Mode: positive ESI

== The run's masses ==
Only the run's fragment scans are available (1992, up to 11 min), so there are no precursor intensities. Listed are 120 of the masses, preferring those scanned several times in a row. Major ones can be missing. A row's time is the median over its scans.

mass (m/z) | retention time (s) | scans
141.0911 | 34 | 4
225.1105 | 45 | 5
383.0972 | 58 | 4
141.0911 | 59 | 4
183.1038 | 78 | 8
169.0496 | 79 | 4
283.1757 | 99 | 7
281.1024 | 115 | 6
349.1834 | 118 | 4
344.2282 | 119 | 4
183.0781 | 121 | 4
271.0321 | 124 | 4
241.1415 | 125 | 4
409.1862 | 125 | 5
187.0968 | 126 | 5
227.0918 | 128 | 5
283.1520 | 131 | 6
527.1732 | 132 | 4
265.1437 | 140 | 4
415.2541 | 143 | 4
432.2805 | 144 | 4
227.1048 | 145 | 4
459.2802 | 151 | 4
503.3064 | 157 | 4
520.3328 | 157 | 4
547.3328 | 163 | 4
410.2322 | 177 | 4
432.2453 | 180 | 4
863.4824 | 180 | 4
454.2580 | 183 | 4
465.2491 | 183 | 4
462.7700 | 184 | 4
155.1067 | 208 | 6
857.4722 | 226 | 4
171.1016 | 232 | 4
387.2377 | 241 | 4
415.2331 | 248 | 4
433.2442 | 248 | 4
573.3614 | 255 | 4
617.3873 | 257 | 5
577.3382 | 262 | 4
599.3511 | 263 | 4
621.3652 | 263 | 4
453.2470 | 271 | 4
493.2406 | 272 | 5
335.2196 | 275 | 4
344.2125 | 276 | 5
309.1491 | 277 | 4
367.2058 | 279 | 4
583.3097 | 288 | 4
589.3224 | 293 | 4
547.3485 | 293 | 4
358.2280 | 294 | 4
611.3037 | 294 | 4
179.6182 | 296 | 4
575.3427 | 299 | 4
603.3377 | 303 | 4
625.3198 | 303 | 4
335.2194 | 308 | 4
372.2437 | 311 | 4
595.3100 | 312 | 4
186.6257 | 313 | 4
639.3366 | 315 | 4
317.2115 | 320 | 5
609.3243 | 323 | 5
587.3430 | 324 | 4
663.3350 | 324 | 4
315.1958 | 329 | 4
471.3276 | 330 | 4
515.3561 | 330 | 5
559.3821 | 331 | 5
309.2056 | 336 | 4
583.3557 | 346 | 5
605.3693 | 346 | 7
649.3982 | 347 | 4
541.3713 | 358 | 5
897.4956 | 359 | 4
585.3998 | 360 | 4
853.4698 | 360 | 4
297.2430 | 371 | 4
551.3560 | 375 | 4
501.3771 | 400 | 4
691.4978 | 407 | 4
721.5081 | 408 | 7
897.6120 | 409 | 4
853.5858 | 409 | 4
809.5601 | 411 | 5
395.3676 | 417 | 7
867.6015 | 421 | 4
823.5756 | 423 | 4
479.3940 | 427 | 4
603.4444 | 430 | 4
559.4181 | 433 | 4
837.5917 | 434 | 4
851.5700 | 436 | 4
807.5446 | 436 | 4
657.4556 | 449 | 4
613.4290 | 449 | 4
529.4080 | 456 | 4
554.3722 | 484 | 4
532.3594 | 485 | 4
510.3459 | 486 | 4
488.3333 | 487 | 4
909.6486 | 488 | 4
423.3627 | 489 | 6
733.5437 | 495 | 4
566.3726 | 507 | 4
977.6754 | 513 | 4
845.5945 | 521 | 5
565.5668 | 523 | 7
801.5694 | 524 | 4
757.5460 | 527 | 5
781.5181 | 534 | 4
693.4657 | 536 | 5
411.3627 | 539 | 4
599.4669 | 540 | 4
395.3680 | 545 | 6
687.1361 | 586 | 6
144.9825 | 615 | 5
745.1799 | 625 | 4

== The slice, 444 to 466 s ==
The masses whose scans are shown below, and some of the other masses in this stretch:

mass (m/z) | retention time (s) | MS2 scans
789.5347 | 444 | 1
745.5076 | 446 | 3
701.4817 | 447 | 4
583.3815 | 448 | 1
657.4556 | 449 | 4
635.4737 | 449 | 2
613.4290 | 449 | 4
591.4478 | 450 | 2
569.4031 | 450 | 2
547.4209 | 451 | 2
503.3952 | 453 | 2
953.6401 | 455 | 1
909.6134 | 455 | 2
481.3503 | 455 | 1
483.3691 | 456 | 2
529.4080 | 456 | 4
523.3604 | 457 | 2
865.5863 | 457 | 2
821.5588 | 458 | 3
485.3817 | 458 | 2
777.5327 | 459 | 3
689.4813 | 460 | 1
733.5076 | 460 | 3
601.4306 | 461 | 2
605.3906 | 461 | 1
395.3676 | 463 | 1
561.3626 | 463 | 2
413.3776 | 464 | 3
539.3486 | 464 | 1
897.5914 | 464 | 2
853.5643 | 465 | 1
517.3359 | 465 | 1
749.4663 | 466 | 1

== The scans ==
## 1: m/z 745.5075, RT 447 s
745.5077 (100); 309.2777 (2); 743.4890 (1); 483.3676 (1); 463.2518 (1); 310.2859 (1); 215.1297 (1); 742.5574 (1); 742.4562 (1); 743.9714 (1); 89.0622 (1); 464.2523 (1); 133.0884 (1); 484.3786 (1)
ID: Ion formula probably C38H74NaO12+. Estimated probability 0.63.
Peaks:
- m/z 309.2777 C20H37O2+
- m/z 483.3676 C28H51O6+
- m/z 745.5077 C38H74NaO12+ (precursor)
Ranked candidates for C38H74O12 [M+Na]+:
- CCCCCCCCC=CCCCCCCCC(=O)OCCOCCOCCOCCOCCOCCOCCOCCOCCOCCO (in silico) 0.22
- none of these 0.78

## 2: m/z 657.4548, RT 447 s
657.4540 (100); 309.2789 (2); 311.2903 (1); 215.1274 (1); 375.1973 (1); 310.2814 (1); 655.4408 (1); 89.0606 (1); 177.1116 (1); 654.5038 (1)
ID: [M+Na]+ of C34H66O10; a weak lead is CCCCCCCCC=CCCCCCCCC(=O)OCCOCCOCCOCCOCCOCCOCCOCCO or something close to it. Estimated probability 0.68.
Peaks:
- m/z 215.1274 C11H19O4+
- m/z 309.2789 C20H37O2+
- m/z 375.1973 C16H32NaO8+
- m/z 657.4540 C34H66NaO10+ (precursor)

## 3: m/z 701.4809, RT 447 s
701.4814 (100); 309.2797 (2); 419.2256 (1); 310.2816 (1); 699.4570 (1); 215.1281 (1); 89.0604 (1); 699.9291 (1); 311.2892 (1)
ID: [M+Na]+ of C36H70O11; a weak lead is CCCCCCCCC=CCCCCCCCC(=O)OCCOCCOCCOCCOCCOCCOCCOCCOCCO or something close to it. Estimated probability 0.53.
Peaks:
- m/z 89.0604 C4H9O2+
- m/z 215.1281 C11H19O4+
- m/z 309.2797 C20H37O2+
- m/z 701.4814 C36H70NaO11+ (precursor)

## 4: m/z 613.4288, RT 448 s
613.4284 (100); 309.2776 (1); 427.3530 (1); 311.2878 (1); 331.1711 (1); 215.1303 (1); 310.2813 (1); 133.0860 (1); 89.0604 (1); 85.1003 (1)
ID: Ion C32H62NaO9+, likely [M+Na]+ of C32H62O9; structure open. Estimated probability 0.89. Likely class: Fatty Acyls. A better scan would help confirm this.
Peaks:
- m/z 85.1003 C6H13+
- m/z 309.2776 C20H37O2+
- m/z 331.1711 C14H28NaO7+
- m/z 613.4284 C32H62NaO9+ (precursor)
Ranked candidates for C32H62O9 [M+Na]+:
- CCCCCCCCC=CCCCCCCCC(=O)OCCOCCOCCOCCOCCOCCOCCO (in silico) 0.13
- none of these 0.87

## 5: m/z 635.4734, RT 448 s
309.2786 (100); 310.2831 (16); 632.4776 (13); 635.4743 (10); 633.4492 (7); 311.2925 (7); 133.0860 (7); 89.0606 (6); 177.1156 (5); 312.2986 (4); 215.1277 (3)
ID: Elutes with scan 2, and together they fit one molecule, C34H66O10, as [M+Na]+ there and [M+H]+ here. [M+H]+ of C34H66O10; a weak lead is CCCCCCCCC=CCCCCCCCC(=O)OCCOCCOCCOCCOCCOCCOCCOCCO or something close to it. Estimated probability 0.53.
Peaks:
- m/z 309.2786 C20H37O2+
- m/z 311.2925 C20H39O2+
- m/z 635.4743 C34H67O10+ (precursor)

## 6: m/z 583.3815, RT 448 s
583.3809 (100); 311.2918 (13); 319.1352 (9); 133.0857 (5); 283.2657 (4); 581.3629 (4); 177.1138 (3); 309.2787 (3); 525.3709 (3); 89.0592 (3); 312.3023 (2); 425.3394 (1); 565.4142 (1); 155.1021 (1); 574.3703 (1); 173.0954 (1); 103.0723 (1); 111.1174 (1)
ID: Ion formula probably C30H56NaO9+.

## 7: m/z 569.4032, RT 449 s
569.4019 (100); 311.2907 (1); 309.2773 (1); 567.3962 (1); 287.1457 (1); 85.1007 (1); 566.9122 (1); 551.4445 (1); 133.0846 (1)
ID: Ion formula probably C30H58NaO8+. A better scan would help confirm this.

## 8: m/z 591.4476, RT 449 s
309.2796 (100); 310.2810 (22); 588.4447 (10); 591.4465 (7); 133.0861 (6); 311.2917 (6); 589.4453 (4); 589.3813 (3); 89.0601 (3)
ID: Comes out with scan 4, and the two masses fit one molecule, C32H62O9, as [M+Na]+ there and [M+H]+ here. That would make the ion C32H63O9+.
Peaks:
- m/z 309.2796 C20H37O2+
- m/z 591.4465 C32H63O9+ (precursor)
Ranked candidates for C32H62O9 [M+H]+:
- CCCCCCCCC=CCCCCCCCC(=O)OCCOCCOCCOCCOCCOCCOCCO (in silico) 0.18
- none of these 0.82

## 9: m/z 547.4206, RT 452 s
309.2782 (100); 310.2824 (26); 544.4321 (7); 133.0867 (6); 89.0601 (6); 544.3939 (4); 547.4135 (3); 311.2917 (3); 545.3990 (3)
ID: [M+H]+ of C30H58O8; a weak lead is CCCCCCCCC=CCCCCCCCC(=O)OCCOCCOCCOCCOCCOCCO or something close to it. Estimated probability 0.54. Likely class: Fatty Acyls.
Peaks:
- m/z 309.2782 C20H37O2+
- m/z 547.4135 C30H59O8+ (precursor)

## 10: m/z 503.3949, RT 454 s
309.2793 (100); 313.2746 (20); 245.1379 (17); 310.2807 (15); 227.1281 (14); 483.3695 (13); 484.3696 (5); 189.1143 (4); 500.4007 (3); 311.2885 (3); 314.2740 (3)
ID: Ion C28H55O7+, likely [M+H]+ of C28H54O7; structure open. Estimated probability 0.83. Likely class: Fatty Acyls.
Peaks:
- m/z 227.1281 C12H19O4+
- m/z 245.1379 C12H21O5+
- m/z 309.2793 C20H37O2+
- m/z 313.2746 C19H37O3+

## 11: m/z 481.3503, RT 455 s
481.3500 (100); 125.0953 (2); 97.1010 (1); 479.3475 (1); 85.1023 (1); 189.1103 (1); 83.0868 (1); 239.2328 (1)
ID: Ion formula probably C26H50NaO6+. This ion alone may not settle the call.

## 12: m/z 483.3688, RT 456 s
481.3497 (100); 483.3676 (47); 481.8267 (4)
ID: Ion formula probably C28H51O6+. A better scan would help confirm this.

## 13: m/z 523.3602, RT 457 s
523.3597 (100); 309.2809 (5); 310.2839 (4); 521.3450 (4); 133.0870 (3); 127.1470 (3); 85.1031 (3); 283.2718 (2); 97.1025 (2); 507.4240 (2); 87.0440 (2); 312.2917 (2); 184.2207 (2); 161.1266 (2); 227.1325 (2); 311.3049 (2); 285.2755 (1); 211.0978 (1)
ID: Ion formula probably C28H52NaO7+. A better scan would help confirm this.

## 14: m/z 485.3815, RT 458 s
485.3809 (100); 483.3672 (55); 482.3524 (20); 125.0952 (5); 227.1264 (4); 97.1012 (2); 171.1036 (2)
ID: Ion formula probably C26H54NaO6+. A better scan would help confirm this.

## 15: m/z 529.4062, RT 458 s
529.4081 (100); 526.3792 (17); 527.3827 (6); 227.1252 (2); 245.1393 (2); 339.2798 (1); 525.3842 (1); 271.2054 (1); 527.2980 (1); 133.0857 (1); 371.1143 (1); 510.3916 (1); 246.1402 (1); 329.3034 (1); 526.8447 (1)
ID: Ion formula probably C28H58NaO7+. This ion alone may not settle the call.

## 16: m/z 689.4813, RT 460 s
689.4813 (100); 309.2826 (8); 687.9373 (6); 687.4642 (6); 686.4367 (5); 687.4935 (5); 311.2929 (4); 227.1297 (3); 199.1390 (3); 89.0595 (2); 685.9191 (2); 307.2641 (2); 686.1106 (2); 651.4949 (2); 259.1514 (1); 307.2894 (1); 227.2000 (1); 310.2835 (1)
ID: Fragments with one fitting formula: 89.0595 C4H9O2+.

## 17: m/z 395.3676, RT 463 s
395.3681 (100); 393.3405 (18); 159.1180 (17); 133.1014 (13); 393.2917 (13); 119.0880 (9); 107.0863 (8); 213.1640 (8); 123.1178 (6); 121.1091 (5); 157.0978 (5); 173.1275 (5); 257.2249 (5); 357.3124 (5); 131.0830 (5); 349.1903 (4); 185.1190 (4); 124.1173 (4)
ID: Ion formula probably C29H47+. A better scan would help confirm this.

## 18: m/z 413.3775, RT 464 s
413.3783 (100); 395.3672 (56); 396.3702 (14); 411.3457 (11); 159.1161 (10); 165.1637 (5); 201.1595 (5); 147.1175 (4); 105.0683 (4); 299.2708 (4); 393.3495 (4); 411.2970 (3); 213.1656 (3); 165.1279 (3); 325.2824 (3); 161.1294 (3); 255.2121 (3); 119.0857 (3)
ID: Ion C29H49O+, likely [M+H]+ of C29H48O; structure open. Estimated probability 0.79.
Peaks:
- m/z 119.0857 C9H11+
- m/z 147.1175 C11H15+
- m/z 159.1161 C12H15+
- m/z 165.1279 C11H17O+
- m/z 165.1637 C12H21+
- m/z 395.3672 C29H47+
- m/z 413.3783 C29H49O+ (precursor)

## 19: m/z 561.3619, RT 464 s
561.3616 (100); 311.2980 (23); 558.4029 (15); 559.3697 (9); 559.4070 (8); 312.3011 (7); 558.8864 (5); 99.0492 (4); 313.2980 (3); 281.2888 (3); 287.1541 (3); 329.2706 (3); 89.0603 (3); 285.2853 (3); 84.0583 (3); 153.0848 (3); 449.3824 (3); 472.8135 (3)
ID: Fragments with one fitting formula: 89.0603 C4H9O2+.

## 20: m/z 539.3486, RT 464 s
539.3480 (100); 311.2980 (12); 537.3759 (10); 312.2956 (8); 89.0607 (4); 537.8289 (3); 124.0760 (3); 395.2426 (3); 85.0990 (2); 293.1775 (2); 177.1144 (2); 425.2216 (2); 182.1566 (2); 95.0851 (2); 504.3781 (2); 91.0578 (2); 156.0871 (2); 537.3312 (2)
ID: Fragments with one fitting formula: 124.0760 C7H10NO+, 95.0851 C7H11+.

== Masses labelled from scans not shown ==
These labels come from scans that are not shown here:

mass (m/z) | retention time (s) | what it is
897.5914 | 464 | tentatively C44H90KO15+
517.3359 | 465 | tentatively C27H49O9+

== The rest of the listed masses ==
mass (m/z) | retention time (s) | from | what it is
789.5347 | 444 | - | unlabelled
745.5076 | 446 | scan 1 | tentatively C38H74NaO12+
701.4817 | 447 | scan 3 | tentatively CCCCCCCCC=CCCCCCCCC(=O)OCCOCCOCCOCCOCCOCCOCCOCCOCCO or an isomer, C36H70O11 [M+Na]+, usually a lab contaminant
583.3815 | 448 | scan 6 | tentatively C30H56NaO9+
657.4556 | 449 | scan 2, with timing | probably [M+Na]+ of the molecule that gives 635.4737 (C34H66O10), usually a lab contaminant
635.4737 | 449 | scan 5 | tentatively CCCCCCCCC=CCCCCCCCC(=O)OCCOCCOCCOCCOCCOCCOCCOCCO or an isomer, C34H66O10 [M+H]+, usually a lab contaminant
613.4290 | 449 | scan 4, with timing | probably [M+Na]+ of the molecule that gives 591.4478 (C32H62O9)
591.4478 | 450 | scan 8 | probably C32H62O9 [M+H]+
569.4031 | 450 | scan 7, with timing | probably [M+Na]+ of the molecule that gives 547.4209 (tentatively CCCCCCCCC=CCCCCCCCC(=O)OCCOCCOCCOCCOCCOCCO or an isomer), usually a lab contaminant
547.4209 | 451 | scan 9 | tentatively CCCCCCCCC=CCCCCCCCC(=O)OCCOCCOCCOCCOCCOCCO or an isomer, C30H58O8 [M+H]+, usually a lab contaminant
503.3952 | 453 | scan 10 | probably C28H54O7 [M+H]+
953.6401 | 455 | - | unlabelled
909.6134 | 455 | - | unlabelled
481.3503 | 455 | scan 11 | tentatively C26H50NaO6+
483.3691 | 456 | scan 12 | tentatively C28H51O6+
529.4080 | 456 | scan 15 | tentatively C28H58NaO7+
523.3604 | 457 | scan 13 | tentatively C28H52NaO7+
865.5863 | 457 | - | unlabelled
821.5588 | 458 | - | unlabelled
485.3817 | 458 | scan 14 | tentatively C26H54NaO6+
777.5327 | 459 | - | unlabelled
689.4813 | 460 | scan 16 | unlabelled
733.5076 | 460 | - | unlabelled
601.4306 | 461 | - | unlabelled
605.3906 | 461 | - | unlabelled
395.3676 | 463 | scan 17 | tentatively C29H47+
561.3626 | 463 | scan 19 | unlabelled
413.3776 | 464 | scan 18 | probably C29H48O [M+H]+
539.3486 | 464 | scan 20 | unlabelled
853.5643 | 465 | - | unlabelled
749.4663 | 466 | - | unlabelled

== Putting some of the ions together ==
- At 449 s, 2 masses probably come from one molecule, tentatively CCCCCCCCC=CCCCCCCCC(=O)OCCOCCOCCOCCOCCOCCOCCOCCO or an isomer (C34H66O10), usually a lab contaminant: 635.4737 [M+H]+ and 657.4556 [M+Na]+.
- At 450 s, 2 masses probably come from one molecule, C32H62O9: 591.4478 [M+H]+ and 613.4290 [M+Na]+.
- At 451 s, 2 masses probably come from one molecule, tentatively CCCCCCCCC=CCCCCCCCC(=O)OCCOCCOCCOCCOCCOCCO or an isomer (C30H58O8), usually a lab contaminant: 547.4209 [M+H]+ and 569.4031 [M+Na]+.